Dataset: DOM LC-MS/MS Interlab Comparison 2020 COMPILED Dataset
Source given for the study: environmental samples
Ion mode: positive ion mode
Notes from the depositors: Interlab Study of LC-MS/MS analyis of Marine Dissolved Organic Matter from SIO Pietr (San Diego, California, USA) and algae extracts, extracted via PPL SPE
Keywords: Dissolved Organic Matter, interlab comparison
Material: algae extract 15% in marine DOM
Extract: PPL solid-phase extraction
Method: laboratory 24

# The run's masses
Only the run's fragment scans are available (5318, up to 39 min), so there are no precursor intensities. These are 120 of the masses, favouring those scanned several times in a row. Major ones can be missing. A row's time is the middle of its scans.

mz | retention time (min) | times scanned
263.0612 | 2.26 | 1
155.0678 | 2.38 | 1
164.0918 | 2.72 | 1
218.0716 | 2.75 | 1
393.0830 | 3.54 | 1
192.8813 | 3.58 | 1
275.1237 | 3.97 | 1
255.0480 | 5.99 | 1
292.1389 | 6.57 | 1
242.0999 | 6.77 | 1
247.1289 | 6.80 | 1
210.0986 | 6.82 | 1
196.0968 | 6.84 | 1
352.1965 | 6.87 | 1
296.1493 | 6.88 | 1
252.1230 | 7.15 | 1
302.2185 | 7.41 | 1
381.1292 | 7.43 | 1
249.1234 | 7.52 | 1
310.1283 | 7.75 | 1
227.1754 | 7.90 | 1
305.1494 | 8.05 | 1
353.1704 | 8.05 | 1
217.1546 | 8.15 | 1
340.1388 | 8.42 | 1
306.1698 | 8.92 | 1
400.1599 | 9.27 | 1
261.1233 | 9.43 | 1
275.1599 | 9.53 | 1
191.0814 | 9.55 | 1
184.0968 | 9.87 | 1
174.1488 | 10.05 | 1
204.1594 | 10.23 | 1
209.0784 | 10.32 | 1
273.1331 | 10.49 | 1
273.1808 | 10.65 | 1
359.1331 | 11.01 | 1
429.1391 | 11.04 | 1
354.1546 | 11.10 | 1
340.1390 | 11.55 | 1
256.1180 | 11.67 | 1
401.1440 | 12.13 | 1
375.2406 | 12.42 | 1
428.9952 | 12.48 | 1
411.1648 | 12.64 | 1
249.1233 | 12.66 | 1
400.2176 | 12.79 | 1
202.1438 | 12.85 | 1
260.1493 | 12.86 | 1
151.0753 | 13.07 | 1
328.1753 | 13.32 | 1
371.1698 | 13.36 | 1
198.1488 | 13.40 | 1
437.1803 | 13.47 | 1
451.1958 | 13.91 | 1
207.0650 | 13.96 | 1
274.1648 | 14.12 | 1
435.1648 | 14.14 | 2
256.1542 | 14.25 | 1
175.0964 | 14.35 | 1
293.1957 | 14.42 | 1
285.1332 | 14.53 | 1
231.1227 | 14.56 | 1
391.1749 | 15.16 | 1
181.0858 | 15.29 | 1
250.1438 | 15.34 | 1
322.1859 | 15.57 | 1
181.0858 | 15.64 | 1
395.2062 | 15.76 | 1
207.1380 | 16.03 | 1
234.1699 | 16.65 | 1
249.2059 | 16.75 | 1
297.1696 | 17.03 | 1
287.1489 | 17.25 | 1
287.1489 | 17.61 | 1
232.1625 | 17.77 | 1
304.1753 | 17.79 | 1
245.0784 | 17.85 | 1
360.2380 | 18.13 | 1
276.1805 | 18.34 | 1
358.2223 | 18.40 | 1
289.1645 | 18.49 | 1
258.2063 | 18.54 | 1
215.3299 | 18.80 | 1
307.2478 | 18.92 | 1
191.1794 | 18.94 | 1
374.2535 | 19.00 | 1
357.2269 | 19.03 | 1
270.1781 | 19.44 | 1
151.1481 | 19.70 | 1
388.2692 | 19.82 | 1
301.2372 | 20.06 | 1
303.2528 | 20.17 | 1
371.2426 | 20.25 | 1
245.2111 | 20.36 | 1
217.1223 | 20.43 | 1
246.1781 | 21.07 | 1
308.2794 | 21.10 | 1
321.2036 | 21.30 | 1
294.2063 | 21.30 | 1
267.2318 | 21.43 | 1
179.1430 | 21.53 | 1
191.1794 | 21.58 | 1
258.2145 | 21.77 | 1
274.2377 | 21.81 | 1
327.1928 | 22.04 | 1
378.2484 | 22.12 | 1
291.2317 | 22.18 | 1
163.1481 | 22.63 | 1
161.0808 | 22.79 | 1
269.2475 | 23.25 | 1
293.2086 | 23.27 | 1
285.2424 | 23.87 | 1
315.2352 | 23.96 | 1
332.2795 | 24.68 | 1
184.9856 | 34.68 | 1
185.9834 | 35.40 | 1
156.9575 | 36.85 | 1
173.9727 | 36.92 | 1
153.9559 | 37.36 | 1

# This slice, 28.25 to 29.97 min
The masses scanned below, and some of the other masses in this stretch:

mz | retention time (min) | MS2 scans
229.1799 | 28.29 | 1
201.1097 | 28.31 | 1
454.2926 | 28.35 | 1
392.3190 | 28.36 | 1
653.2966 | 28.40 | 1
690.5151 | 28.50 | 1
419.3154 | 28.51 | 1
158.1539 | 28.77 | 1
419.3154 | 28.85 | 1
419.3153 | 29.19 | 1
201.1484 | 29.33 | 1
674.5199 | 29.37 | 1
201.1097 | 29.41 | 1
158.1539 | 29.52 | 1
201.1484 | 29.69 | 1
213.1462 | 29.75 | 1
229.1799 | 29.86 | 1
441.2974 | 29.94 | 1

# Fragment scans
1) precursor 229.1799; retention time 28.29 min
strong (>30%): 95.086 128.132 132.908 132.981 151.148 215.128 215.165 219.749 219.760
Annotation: Ion formula probably C13H25O3+. The call may need more than this one scan.

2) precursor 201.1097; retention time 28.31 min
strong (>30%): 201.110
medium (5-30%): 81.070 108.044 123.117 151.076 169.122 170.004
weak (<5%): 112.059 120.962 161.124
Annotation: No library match. No confident formula.

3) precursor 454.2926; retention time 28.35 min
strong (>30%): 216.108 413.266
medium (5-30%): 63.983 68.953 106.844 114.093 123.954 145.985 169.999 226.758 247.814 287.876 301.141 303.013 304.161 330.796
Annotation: Ion formula probably C21H45NO7P+. A better scan would help confirm this. Confidence 0.88.
Assigned peaks:
  169.999 = C6H5NO3P+
  301.141 = C11H26O7P+ (C10H19N lost)
  413.266 = C19H42O7P+ (C2H3N lost)

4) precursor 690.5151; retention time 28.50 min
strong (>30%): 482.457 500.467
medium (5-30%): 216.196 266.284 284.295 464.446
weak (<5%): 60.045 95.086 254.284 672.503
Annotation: Likely the lipid HexCer 31:1;O4 (C37H71NO10, [M+H]+). Confidence 0.80.
Assigned peaks:
  216.196 = C12H26NO2+
  266.284 = C18H36N+
  284.295 = C18H38NO+
  464.446 = C30H58NO2+
  482.457 = C30H60NO3+
  500.467 = C30H62NO4+ (C7H10O6 lost)

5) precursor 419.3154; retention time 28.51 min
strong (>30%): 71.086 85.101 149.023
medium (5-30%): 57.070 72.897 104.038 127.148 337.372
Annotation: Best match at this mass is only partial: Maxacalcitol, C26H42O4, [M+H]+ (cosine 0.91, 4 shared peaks). Ranked ion formulas (unconfirmed): C26H43O4+, score 0.89. Under C26H43O4+: peaks explained: 149.023 C8H5O3+, 127.148 C9H19+, 85.101 C6H13+, 71.086 C5H11+, 57.070 C4H9+.

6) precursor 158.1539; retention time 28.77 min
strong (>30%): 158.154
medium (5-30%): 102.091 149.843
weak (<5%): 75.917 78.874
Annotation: Ion C9H20NO+, likely [M+H]+ of C9H19NO; structure open.

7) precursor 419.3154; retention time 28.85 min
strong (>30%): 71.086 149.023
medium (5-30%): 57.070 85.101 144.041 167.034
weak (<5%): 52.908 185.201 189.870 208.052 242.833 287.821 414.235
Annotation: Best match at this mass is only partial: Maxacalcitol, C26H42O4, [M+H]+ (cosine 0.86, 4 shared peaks). Ranked ion formulas (unconfirmed): C26H43O4+, score 0.78. Under C26H43O4+: assigned product ions: 167.034 C8H7O4+, 149.023 C8H5O3+, 85.101 C6H13+, 71.086 C5H11+, 57.070 C4H9+.

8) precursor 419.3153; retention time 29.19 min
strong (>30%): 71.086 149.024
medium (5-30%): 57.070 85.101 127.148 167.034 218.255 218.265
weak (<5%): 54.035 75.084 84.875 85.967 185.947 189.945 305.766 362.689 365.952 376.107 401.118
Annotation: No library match. Ranked ion formulas (unconfirmed): C26H43O4+, score 0.80. If right, neutral C26H42O4, [M+H]+. Under C26H43O4+: fragment formulas: 167.034 C8H7O4+, 149.024 C8H5O3+, 127.148 C9H19+, 85.101 C6H13+, 71.086 C5H11+, 57.070 C4H9+.

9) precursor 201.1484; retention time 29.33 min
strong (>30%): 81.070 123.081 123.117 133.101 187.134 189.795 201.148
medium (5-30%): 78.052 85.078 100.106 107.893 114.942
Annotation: Ion C11H21O3+, likely [M+H]+ of C11H20O3; structure open. Confidence 0.75.
Assigned peaks:
  81.070 = C6H9+ (C5H12O3 lost)
  123.081 = C8H11O+
  123.117 = C9H15+ (C2H6O3 lost)
  133.101 = C10H13+
  187.134 = C10H19O3+ (CH2 lost)
  201.148 = precursor

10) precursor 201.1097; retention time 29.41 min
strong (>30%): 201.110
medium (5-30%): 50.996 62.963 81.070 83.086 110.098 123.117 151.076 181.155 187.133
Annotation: Ion formula probably C8H18NaO4+. The call may need more than this one scan.

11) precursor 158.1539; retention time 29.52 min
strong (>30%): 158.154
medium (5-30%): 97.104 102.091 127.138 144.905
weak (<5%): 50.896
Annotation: Ion C9H20NO+, likely [M+H]+ of C9H19NO; structure open.

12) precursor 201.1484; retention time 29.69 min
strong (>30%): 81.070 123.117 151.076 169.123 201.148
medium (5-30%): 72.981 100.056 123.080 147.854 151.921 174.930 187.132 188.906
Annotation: Ion C11H21O3+, likely [M+H]+ of C11H20O3; structure open. A better scan would help confirm this. Confidence 0.87.
Assigned peaks:
  81.070 = C6H9+ (C5H12O3 lost)
  123.080 = C8H11O+
  123.117 = C9H15+ (C2H6O3 lost)
  169.123 = C10H17O2+ (CH4O lost)
  187.132 = C10H19O3+ (CH2 lost)
  201.148 = precursor

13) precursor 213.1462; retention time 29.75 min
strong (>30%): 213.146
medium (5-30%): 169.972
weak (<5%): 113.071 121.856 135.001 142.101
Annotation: Ion formula C10H22NaO3+; adduct and structure open. This ion alone may not settle the call.

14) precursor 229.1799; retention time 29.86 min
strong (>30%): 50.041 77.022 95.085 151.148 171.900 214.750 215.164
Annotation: Ion formula probably C13H25O3+. Confidence 0.62.
Assigned peaks:
  95.085 = C7H11+ (C6H14O3 lost)
  151.148 = C11H19+ (C2H6O3 lost)
  215.164 = C12H23O3+ (CH2 lost)

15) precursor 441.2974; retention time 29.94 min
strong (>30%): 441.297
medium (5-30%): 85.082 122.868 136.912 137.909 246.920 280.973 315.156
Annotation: Ion formula C26H42NaO4+; adduct and structure open. This ion alone may not settle the call.

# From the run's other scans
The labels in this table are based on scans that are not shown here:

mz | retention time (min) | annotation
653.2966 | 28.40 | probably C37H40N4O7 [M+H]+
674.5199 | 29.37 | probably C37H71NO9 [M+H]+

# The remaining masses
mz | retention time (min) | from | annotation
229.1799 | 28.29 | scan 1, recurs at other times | tentatively C13H25O3+ (perhaps background, or a peak's tail)
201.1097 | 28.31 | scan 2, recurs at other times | unknown (perhaps background, or a peak's tail)
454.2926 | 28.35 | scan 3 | tentatively C21H45NO7P+
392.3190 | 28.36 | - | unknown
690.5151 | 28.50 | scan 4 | likely HexCer 31:1;O4, C37H71NO10 [M+H]+
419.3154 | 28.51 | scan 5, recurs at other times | unknown (perhaps background, or a peak's tail)
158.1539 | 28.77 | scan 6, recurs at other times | probably C9H19NO [M+H]+ (perhaps background, or a peak's tail)
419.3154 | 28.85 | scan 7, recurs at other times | unknown (perhaps background, or a peak's tail)
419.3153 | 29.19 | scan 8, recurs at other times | unknown (perhaps background, or a peak's tail)
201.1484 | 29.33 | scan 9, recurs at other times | probably C11H20O3 [M+H]+ (perhaps background, or a peak's tail)
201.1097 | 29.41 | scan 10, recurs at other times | tentatively C8H18NaO4+ (perhaps background, or a peak's tail)
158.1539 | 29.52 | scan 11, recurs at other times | probably C9H19NO [M+H]+ (perhaps background, or a peak's tail)
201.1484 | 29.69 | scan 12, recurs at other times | probably C11H20O3 [M+H]+ (perhaps background, or a peak's tail)
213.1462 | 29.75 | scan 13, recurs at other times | probably C10H22NaO3+ (perhaps background, or a peak's tail)
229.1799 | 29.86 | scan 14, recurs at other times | tentatively C13H25O3+ (perhaps background, or a peak's tail)
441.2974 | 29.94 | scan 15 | probably C26H42NaO4+